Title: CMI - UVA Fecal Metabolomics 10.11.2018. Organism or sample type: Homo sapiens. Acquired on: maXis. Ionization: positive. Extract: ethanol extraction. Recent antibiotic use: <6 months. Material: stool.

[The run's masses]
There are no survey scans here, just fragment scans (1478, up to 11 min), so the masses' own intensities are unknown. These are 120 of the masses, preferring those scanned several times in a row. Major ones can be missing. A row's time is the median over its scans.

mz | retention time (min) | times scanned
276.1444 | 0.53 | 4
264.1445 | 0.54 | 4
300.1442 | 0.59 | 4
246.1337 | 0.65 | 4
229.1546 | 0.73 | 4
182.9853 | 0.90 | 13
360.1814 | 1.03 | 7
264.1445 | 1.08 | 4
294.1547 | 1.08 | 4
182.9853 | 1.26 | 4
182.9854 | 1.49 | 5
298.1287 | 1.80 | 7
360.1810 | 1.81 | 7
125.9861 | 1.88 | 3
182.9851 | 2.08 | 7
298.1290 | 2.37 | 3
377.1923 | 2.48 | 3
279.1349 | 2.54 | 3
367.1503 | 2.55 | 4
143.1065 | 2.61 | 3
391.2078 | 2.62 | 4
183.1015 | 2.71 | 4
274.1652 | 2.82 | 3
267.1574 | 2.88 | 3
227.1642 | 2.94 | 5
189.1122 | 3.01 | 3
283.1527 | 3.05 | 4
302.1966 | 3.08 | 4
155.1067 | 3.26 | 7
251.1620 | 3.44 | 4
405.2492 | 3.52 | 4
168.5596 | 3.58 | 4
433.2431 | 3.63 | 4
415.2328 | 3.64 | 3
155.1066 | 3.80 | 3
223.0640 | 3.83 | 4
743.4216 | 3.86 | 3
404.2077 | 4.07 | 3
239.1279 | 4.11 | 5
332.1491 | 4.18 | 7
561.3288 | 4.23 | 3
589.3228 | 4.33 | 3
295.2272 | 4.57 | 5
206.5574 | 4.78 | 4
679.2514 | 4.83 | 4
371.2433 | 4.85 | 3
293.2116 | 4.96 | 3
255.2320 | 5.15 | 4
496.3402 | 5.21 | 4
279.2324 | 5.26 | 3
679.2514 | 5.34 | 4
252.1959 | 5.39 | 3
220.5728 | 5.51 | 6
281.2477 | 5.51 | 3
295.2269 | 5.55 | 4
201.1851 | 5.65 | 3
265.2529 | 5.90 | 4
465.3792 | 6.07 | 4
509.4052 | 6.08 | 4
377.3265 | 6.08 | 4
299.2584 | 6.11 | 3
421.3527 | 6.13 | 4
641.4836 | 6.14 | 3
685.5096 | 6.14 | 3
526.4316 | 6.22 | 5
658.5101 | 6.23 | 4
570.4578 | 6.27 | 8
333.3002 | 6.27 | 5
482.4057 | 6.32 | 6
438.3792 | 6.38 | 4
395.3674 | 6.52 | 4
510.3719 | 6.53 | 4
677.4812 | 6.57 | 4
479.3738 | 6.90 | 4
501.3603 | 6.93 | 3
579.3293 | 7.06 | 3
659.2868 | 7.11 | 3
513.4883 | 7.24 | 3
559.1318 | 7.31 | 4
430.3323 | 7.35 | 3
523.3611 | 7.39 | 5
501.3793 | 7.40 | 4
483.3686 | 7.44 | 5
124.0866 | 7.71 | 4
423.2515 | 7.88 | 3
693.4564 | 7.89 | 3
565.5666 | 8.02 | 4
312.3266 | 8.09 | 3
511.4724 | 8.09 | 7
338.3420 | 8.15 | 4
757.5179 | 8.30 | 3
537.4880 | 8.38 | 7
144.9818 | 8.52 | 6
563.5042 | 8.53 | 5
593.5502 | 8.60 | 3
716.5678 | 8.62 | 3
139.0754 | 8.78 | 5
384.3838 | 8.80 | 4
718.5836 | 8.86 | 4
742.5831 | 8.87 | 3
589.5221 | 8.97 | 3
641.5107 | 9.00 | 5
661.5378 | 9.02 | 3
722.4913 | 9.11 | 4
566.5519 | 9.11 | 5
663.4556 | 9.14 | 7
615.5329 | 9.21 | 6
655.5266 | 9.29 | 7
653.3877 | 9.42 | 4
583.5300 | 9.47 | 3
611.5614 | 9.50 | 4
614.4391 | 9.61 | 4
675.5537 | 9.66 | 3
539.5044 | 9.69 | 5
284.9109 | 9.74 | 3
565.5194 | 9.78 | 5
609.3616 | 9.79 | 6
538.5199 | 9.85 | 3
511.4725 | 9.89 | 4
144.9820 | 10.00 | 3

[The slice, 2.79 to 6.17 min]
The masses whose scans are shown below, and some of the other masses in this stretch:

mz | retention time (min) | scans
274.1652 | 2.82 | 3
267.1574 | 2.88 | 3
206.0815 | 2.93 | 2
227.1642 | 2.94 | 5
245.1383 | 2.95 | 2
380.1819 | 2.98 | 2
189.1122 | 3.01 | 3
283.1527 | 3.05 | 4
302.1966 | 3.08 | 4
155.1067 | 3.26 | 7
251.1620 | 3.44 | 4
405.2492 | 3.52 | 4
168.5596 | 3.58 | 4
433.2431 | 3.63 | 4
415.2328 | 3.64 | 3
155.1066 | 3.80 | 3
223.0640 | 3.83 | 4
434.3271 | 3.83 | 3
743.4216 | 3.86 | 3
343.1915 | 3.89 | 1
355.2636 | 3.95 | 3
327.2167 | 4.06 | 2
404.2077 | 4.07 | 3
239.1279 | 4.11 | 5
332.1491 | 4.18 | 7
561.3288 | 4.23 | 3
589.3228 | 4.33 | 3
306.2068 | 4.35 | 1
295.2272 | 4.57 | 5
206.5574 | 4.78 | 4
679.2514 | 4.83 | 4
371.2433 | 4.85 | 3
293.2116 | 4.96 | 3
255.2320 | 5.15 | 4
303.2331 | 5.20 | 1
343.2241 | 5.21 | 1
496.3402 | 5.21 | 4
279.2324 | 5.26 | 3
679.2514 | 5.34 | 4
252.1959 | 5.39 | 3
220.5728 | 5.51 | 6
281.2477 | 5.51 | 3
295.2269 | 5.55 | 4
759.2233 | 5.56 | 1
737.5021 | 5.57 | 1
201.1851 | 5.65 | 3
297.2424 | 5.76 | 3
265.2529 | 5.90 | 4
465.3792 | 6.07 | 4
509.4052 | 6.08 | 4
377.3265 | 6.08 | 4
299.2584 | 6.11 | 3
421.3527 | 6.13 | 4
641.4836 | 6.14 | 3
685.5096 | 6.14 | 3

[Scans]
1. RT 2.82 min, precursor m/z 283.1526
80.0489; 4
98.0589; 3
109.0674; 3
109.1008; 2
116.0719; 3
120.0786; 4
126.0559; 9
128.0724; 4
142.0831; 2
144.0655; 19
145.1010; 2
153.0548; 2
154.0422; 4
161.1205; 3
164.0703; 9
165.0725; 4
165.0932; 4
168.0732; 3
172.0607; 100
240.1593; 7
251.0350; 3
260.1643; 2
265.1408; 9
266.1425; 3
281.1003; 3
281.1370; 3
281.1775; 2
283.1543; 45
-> No confident match or formula.

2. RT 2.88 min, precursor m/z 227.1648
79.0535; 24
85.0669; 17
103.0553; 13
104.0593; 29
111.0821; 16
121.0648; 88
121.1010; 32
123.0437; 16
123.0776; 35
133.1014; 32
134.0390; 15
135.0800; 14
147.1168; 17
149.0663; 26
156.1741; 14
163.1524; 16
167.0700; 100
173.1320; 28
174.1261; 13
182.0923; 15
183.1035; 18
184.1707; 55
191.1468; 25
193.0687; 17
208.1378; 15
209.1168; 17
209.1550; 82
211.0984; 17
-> Composition C13H23O3+; not identified further. This scan alone may not settle the call.

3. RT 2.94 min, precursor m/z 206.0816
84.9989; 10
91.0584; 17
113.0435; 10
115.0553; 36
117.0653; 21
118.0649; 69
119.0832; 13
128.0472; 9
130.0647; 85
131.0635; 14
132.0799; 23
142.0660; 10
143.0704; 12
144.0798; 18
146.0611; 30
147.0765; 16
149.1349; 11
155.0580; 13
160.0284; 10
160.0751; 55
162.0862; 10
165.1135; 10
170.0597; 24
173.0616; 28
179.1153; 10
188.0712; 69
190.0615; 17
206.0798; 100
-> [M+H]+ of C11H11NO3; a weak lead is Indolelactic acid, O=C(O)C(O)Cc1c[nH]c2ccccc12 or something close to it. Class: Indoles and derivatives.
Candidates for C11H11NO3 [M+H]+, with the chance of each: Indolelactic acid, O=C(O)C(O)Cc1c[nH]c2ccccc12 47% | 2-hydroxy-3-(1H-indol-7-yl)propanoic acid, O=C(O)C(O)Cc1cccc2cc[nH]c12 7% | 2-hydroxy-3-(1H-indol-6-yl)propanoic acid, O=C(O)C(O)Cc1ccc2cc[nH]c2c1 4% | 2-hydroxy-3-(1H-indol-4-yl)propanoic acid, O=C(O)C(O)Cc1cccc2[nH]ccc12 3% | not listed 39%
Peak formulas, by exact mass: 118.0649: C8H8N+ (loss of C3H4O3) | 130.0647: C9H8N+ (loss of C2H4O3) | 132.0799: C9H10N+ (loss of C2H2O3) | 142.0660: C10H8N+ (loss of CH2O2 + H2O) | 144.0798: C10H10N+ (loss of CH2O3) | 155.0580: C7H9NO3+• | 160.0751: C10H10NO+ (loss of CH2O2) | 170.0597: C11H8NO+ (loss of 2 H2O) | 188.0712: C11H10NO2+ (loss of H2O) | 190.0615: C11H10O3+• | 206.0798: C11H12NO3+ (precursor)

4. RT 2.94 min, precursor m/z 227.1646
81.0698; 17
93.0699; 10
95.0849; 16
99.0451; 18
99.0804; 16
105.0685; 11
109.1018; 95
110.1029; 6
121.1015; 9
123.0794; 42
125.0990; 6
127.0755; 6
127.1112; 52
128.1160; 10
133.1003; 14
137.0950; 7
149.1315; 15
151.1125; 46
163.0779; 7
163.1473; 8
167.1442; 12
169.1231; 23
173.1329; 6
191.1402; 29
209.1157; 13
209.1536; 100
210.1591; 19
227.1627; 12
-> C13H23O3+; most likely C13H22O3 as [M+H]+. No structure assigned. This scan alone may not settle the call.
Peak formulas, by exact mass: 81.0698: C6H9+ | 93.0699: C7H9+ | 95.0849: C7H11+ | 99.0804: C6H11O+ | 109.1018: C8H13+ | 121.1015: C9H13+ | 123.0794: C8H11O+ | 127.0755: C7H11O2+ | 127.1112: C8H15O+ | 133.1003: C10H13+ | 137.0950: C9H13O+ (loss of C4H10O2) | 149.1315: C11H17+ (loss of C2H6O3) | 151.1125: C10H15O+ (loss of C3H8O2) | 163.1473: C12H19+ (loss of CH2O2 + H2O) | 169.1231: C10H17O2+ (loss of C3H6O) | 173.1329: C13H17+ (loss of 3 H2O) | 209.1536: C13H21O2+ (loss of H2O) | 227.1627: C13H23O3+ (precursor)

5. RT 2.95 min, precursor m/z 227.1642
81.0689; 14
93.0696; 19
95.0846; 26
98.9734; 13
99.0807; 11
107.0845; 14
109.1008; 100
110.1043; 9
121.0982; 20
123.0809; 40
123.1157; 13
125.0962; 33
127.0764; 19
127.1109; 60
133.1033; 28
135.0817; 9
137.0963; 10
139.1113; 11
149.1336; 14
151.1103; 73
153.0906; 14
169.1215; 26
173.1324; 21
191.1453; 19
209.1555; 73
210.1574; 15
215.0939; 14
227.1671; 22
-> C13H23O3+; most likely C13H22O3 as [M+H]+. No structure assigned. This scan alone may not settle the call.
Peak formulas, by exact mass: 81.0689: C6H9+ | 93.0696: C7H9+ | 95.0846: C7H11+ | 99.0807: C6H11O+ | 107.0845: C8H11+ | 109.1008: C8H13+ | 123.0809: C8H11O+ | 123.1157: C9H15+ | 125.0962: C8H13O+ | 127.1109: C8H15O+ | 137.0963: C9H13O+ (loss of C4H10O2) | 139.1113: C9H15O+ (loss of C4H8O2) | 153.0906: C9H13O2+ (loss of C4H10O) | 169.1215: C10H17O2+ (loss of C3H6O) | 173.1324: C13H17+ (loss of 3 H2O)

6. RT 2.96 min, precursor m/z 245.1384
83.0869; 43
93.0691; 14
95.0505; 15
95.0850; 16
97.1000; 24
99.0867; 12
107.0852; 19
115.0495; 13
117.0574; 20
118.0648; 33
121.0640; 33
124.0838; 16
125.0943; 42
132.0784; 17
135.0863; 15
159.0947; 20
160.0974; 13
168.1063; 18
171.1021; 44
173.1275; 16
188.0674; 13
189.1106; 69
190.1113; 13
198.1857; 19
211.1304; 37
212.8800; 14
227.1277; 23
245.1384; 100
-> Tentative composition C12H21O5+.

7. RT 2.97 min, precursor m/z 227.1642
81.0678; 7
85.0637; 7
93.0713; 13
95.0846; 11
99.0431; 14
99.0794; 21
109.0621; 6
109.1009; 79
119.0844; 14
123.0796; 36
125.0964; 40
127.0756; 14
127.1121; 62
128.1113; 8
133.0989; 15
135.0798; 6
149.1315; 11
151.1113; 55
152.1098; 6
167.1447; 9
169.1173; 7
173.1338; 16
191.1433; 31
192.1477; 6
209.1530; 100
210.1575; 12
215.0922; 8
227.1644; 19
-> C13H23O3+; most likely C13H22O3 as [M+H]+. No structure assigned.
Candidates for C13H22O3 [M+H]+, with the chance of each: 6,6-dimethyl-2,5,10-undecanetrione, CC(=O)CCCC(C)(C)C(=O)CCC(C)=O 19% | not listed 81%
Peak formulas, by exact mass: 85.0637: C5H9O+ | 95.0846: C7H11+ | 99.0431: C5H7O2+ | 99.0794: C6H11O+ | 109.1009: C8H13+ | 119.0844: C9H11+ | 123.0796: C8H11O+ | 125.0964: C8H13O+ | 127.0756: C7H11O2+ | 127.1121: C8H15O+ | 149.1315: C11H17+ (loss of C2H6O3) | 151.1113: C10H15O+ (loss of C3H8O2) | 191.1433: C13H19O+ (loss of 2 H2O) | 209.1530: C13H21O2+ (loss of H2O) | 227.1644: C13H23O3+ (precursor)

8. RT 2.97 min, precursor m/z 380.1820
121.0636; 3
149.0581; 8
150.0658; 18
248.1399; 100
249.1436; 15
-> [M+H]+ of C18H25N3O6, probably CCCCCC(=O)Cc1cnc2ccn(C3OC(CO)C(O)C3O)c(=O)n12.
Candidates for C18H25N3O6 [M+H]+, with the chance of each: CCCCCC(=O)Cc1cnc2ccn(C3OC(CO)C(O)C3O)c(=O)n12 76% | not listed 24%
Peak formulas, by exact mass: 150.0658: C7H8N3O+ | 248.1399: C13H18N3O2+ from *n1ccc2ncc(CC(=O)CCCCC)n2c1=O

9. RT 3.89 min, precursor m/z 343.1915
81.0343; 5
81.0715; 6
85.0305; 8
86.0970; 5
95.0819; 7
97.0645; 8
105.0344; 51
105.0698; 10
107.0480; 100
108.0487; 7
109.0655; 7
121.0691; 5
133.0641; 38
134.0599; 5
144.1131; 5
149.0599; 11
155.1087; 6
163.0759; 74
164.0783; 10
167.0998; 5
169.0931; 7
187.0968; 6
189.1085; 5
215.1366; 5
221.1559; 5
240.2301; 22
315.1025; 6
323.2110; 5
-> By mass alone: 105.0698 C8H9+, 97.0645 C6H9O+.

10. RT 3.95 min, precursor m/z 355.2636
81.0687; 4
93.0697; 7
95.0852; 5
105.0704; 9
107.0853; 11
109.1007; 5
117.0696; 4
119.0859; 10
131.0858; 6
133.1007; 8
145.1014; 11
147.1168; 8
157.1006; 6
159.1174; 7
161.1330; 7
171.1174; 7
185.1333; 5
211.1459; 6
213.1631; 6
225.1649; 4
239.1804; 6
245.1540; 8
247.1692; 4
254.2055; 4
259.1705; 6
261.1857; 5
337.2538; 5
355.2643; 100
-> Composition C24H35O2+; not identified further. Class: Steroids and steroid derivatives.
Candidates for C24H38O4 [M+H-2H2O]+, with the chance of each: Apocholic acid, CC(CCC(=O)O)C1CCC2=C3CCC4CC(O)CCC4(C)C3CC(O)C21C 17% | CC(CCC(=O)O)C1CCC2C3C(O)CC4CCC=CC4(C)C3CC(O)C12C 11% | not listed 72%
Peak formulas, by exact mass: 93.0697: C7H9+ | 95.0852: C7H11+ | 105.0704: C8H9+ | 107.0853: C8H11+ | 109.1007: C8H13+ | 117.0696: C9H9+ | 119.0859: C9H11+ | 131.0858: C10H11+ | 133.1007: C10H13+ | 145.1014: C11H13+ | 147.1168: C11H15+ | 157.1006: C12H13+ | 159.1174: C12H15+ | 161.1330: C12H17+ | 171.1174: C13H15+ | 213.1631: C16H21+ | 245.1540: C16H21O2+ | 247.1692: C16H23O2+ | 261.1857: C17H25O2+ (loss of C7H10) | 355.2643: C24H35O2+ (precursor)

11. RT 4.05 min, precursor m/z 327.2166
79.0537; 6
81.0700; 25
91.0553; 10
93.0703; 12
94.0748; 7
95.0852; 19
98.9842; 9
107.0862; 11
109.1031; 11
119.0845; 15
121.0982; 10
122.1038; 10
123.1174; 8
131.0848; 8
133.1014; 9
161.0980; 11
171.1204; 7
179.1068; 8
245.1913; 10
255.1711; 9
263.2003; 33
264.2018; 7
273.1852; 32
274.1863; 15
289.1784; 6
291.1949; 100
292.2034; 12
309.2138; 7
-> Composition C18H31O5+; not identified further.
Candidates, with the chance of each: delta14-10-PhytoF, CCC(O)C=CC1OC(C(O)CCCCCCCC(=O)O)CC1O as [M+H-H2O]+ 5% | 16-D1c-PhytoP, CCC(O)C=CC1C(=O)CC(O)C1CCCCCCCC(=O)O as [M+H]+ 4% | 9-epi-9-E1t-PhytoP, CCC1C(O)CC(=O)C1C=CC(O)CCCCCCCC(=O)O as [M+H]+ 3% | not listed 88%
Peak formulas, by exact mass: 79.0537: C6H7+ | 81.0700: C6H9+ | 93.0703: C7H9+ | 95.0852: C7H11+ | 107.0862: C8H11+ | 119.0845: C9H11+ | 123.1174: C9H15+ | 131.0848: C10H11+ | 133.1014: C10H13+ | 179.1068: C11H15O2+ | 263.2003: C17H27O2+ (loss of CH2O2 + H2O) | 273.1852: C18H25O2+ (loss of 3 H2O) | 291.1949: C18H27O3+ (loss of 2 H2O) | 292.2034: C18H28O3+•

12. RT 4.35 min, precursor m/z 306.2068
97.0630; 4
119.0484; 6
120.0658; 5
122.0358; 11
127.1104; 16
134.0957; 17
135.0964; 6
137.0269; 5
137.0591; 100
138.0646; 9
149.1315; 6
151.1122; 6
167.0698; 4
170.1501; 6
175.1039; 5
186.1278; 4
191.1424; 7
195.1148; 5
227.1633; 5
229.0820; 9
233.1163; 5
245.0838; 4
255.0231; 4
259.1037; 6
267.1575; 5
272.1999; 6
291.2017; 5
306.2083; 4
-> Composition C18H28NO3+; not identified further. Class: Phenols.
Candidates for C18H27NO3 [M+H]+, with the chance of each: N-[(4-hydroxy-3-methoxyphenyl)methyl]dec-2-enamide, CCCCCCCC=CC(=O)NCc1ccc(O)c(OC)c1 9% | N-[(4-hydroxy-3-methoxyphenyl)methyl]dec-9-enamide, C=CCCCCCCCC(=O)NCc1ccc(O)c(OC)c1 6% | not listed 85%
Peak formulas, by exact mass: 119.0484: C8H7O+ | 120.0658: C4H10NO3+ | 122.0358: C7H6O2+• | 134.0957: C9H12N+ | 137.0591: C8H9O2+ | 149.1315: C11H17+ | 151.1122: C10H15O+ | 186.1278: C13H16N+ | 191.1424: C13H19O+ | 227.1633: C13H23O3+ (loss of C5H5N) | 233.1163: C14H17O3+ (loss of C4H11N) | 306.2083: C18H28NO3+ (precursor)

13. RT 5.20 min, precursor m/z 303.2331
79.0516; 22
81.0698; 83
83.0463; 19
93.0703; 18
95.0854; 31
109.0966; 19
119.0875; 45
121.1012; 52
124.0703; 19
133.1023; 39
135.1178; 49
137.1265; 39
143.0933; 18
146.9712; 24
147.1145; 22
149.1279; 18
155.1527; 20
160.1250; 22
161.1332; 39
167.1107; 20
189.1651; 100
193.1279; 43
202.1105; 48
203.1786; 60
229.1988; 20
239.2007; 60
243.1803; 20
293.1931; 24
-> By mass alone: 121.1012 C9H13+, 95.0854 C7H11+, 81.0698 C6H9+.

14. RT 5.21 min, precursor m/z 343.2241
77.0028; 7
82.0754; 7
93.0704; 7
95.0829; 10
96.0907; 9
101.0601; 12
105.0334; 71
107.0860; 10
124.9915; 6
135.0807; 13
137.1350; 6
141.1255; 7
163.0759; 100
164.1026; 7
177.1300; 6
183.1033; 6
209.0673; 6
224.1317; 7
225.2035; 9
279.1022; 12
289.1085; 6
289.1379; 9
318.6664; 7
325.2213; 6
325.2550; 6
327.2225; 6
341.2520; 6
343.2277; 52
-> By mass alone: 135.0807 C9H11O+, 101.0601 C5H9O2+.

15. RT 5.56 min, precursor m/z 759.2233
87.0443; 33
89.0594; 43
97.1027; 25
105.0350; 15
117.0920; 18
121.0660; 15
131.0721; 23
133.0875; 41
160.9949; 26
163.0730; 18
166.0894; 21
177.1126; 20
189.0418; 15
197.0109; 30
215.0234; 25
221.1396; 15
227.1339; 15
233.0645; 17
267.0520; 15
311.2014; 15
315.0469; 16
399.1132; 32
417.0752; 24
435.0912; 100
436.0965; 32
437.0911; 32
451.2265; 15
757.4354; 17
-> By mass alone: 89.0594 C4H9O2+, 87.0443 C4H7O2+.

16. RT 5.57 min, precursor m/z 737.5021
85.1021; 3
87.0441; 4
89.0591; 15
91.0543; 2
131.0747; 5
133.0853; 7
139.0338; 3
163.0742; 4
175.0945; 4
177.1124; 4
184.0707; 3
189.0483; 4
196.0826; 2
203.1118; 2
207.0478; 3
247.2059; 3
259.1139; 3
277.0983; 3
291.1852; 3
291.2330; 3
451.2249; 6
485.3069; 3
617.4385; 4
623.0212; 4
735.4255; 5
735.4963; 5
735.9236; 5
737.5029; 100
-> Tentative composition C36H74NaO13+. This ion alone may not settle the call.

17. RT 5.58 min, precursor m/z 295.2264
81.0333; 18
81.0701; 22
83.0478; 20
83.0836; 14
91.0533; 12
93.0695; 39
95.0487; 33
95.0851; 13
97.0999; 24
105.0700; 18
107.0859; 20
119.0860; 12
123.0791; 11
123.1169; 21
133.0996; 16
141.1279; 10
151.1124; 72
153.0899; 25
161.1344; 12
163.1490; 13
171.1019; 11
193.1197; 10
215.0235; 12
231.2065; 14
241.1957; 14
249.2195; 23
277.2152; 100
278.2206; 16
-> Tentatively the lipid FA 18:3;O (C18H30O3, [M+H]+).
Peak formulas, by exact mass: 81.0333: C5H5O+ | 81.0701: C6H9+ | 91.0533: C7H7+ | 93.0695: C7H9+ | 95.0487: C6H7O+ | 95.0851: C7H11+ | 105.0700: C8H9+ | 107.0859: C8H11+ | 119.0860: C9H11+ | 123.1169: C9H15+ | 141.1279: C9H17O+ | 151.1124: C10H15O+ | 163.1490: C12H19+ | 171.1019: C9H15O3+ | 241.1957: C18H25+ (loss of 3 H2O) | 277.2152: C18H29O2+ (loss of H2O)

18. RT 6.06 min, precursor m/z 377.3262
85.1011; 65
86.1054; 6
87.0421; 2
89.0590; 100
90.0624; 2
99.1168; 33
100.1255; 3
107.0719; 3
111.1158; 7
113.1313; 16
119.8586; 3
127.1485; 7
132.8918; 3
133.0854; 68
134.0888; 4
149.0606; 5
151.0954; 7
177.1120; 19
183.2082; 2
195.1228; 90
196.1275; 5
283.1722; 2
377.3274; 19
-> C21H45O5+; most likely C21H44O5 as [M+H]+. No structure assigned.
Candidates for C21H44O5 [M+H]+, with the chance of each: 2-[2-[2-(2-tridecoxyethoxy)ethoxy]ethoxy]ethanol, CCCCCCCCCCCCCOCCOCCOCCOCCO 43% | 2-[2-[2-[2-(11-methyldodecoxy)ethoxy]ethoxy]ethoxy]ethanol, CC(C)CCCCCCCCCCOCCOCCOCCOCCO 5% | not listed 52%
Peak formulas, by exact mass: 85.1011: C6H13+ | 99.1168: C7H15+ | 111.1158: C8H15+ | 127.1485: C9H19+ | 151.0954: C6H15O4+ | 195.1228: C8H19O5+ | 377.3274: C21H45O5+ (precursor)

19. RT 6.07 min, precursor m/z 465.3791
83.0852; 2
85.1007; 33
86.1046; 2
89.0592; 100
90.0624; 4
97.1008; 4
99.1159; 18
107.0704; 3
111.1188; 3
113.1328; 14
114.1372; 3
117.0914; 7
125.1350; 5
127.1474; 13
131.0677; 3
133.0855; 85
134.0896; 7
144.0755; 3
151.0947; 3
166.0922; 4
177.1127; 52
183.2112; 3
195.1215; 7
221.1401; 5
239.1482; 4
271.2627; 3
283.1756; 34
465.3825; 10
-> C25H53O7+; most likely C25H52O7 as [M+H]+. No structure assigned. Class: Organooxygen compounds.
Peak formulas, by exact mass: 85.1007: C6H13+ | 99.1159: C7H15+ | 113.1328: C8H17+ | 117.0914: C6H13O2+ | 127.1474: C9H19+ | 239.1482: C10H23O6+ | 283.1756: C12H27O7+ | 465.3825: C25H53O7+ (precursor)

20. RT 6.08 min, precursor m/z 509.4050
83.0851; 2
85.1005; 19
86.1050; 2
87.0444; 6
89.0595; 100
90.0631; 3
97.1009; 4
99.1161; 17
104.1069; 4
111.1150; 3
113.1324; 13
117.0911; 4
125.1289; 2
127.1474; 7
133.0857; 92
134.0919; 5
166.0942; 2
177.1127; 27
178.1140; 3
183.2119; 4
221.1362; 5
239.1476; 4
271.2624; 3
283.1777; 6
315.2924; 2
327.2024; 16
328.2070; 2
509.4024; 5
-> C27H57O8+; most likely C27H56O8 as [M+H]+. No structure assigned. Class: Organooxygen compounds.
Candidates for C27H56O8 [M+H]+, with the chance of each: CCCCCCCCCCCCCOCCOCCOCCOCCOCCOCCOCCO 13% | CC(C)CCCCCCCCCCOCCOCCOCCOCCOCCOCCOCCO 9% | not listed 78%
Peak formulas, by exact mass: 85.1005: C6H13+ | 87.0444: C4H7O2+ | 99.1161: C7H15+ | 113.1324: C8H17+ | 117.0911: C6H13O2+ | 127.1474: C9H19+ | 509.4024: C27H57O8+ (precursor)

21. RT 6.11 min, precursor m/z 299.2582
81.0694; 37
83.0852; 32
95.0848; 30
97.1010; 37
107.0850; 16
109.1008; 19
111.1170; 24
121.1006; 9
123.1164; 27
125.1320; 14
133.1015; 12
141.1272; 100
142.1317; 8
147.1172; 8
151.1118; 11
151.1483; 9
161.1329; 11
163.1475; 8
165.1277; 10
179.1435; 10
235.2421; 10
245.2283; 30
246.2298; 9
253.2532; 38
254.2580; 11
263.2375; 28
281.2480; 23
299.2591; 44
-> Composition C18H35O3+; not identified further. Class: Fatty Acyls.
Peak formulas, by exact mass: 81.0694: C6H9+ | 83.0852: C6H11+ | 95.0848: C7H11+ | 97.1010: C7H13+ | 107.0850: C8H11+ | 109.1008: C8H13+ | 111.1170: C8H15+ | 121.1006: C9H13+ | 123.1164: C9H15+ | 125.1320: C9H17+ | 133.1015: C10H13+ | 141.1272: C9H17O+ | 147.1172: C11H15+ | 151.1118: C10H15O+ | 151.1483: C11H19+ | 161.1329: C12H17+ | 163.1475: C12H19+ | 235.2421: C17H31+ (loss of CH2O2 + H2O) | 253.2532: C17H33O+ (loss of CH2O2) | 263.2375: C18H31O+ (loss of 2 H2O) | 281.2480: C18H33O2+ (loss of H2O) | 299.2591: C18H35O3+ (precursor)

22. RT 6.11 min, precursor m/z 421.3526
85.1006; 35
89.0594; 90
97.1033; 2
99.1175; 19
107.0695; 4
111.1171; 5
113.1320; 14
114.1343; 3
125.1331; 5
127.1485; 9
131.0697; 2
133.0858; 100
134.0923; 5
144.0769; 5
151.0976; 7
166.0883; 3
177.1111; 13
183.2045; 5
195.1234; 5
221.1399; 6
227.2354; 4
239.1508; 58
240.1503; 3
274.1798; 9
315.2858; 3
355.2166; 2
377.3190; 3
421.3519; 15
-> C23H49O6+; most likely C23H48O6 as [M+H]+. No structure assigned. Class: Organooxygen compounds.
Candidates for C23H48O6 [M+H]+, with the chance of each: 2-[2-[2-[2-(2-tridecoxyethoxy)ethoxy]ethoxy]ethoxy]ethanol, CCCCCCCCCCCCCOCCOCCOCCOCCOCCO 46% | CC(C)CC(C)CC(C)CC(C)COCCOCCOCCOCCOCCO 4% | CC(C)CC(C)CCCC(C)CCOCCOCCOCCOCCOCCO 3% | not listed 47%
Peak formulas, by exact mass: 85.1006: C6H13+ | 99.1175: C7H15+ | 111.1171: C8H15+ | 113.1320: C8H17+ | 125.1331: C9H17+ | 127.1485: C9H19+ | 195.1234: C8H19O5+ | 421.3519: C23H49O6+ (precursor)

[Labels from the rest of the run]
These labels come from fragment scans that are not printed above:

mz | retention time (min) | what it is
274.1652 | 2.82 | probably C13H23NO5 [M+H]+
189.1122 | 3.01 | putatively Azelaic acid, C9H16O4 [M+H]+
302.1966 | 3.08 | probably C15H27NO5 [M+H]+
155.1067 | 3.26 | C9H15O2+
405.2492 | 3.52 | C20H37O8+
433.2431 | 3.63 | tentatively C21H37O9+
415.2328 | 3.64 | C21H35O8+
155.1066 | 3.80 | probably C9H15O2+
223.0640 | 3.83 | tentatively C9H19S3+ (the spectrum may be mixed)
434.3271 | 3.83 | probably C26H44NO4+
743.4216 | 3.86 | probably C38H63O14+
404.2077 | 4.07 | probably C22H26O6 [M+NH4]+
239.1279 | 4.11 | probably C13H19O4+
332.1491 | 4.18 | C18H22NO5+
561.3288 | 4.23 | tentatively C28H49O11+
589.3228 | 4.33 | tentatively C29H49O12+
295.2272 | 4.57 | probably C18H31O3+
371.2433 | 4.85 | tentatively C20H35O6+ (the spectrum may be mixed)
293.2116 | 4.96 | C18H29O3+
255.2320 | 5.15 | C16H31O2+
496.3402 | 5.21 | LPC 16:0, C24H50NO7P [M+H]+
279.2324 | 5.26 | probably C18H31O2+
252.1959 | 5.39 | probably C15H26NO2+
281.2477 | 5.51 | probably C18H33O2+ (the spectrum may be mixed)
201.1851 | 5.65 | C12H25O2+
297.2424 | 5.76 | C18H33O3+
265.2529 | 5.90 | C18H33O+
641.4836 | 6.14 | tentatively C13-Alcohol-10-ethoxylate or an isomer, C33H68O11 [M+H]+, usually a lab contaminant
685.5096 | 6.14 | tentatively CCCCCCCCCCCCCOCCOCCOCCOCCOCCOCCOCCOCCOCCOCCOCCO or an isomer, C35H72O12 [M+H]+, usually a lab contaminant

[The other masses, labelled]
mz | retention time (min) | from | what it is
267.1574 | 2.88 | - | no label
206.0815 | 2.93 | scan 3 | tentatively Indolelactic acid or an isomer, C11H11NO3 [M+H]+
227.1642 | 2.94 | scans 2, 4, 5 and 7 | probably C13H22O3 [M+H]+
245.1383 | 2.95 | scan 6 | tentatively C12H21O5+
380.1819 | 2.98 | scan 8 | likely CCCCCC(=O)Cc1cnc2ccn(C3OC(CO)C(O)C3O)c(=O)n12, C18H25N3O6 [M+H]+
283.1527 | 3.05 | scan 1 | no label
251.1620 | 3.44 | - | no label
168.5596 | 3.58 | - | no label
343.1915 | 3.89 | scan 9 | no label
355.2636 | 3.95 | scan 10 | C24H35O2+
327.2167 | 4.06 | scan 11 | C18H31O5+
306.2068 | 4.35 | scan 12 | C18H28NO3+
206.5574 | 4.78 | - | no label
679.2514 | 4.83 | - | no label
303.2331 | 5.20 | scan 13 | no label
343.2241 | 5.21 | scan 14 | no label
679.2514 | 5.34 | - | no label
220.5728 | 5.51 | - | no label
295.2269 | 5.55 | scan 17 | tentatively FA 18:3;O, C18H30O3 [M+H]+
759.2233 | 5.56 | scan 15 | no label
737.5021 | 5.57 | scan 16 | tentatively C36H74NaO13+
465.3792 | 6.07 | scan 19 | probably C25H52O7 [M+H]+, in a PEG-type series, so probably a contaminant
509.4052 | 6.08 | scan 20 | probably C27H56O8 [M+H]+, in a PEG-type series, so probably a contaminant
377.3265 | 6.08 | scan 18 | probably C21H44O5 [M+H]+, in a PEG-type series, so probably a contaminant
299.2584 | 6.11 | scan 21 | C18H35O3+
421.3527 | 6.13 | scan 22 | probably C23H48O6 [M+H]+, in a PEG-type series, so probably a contaminant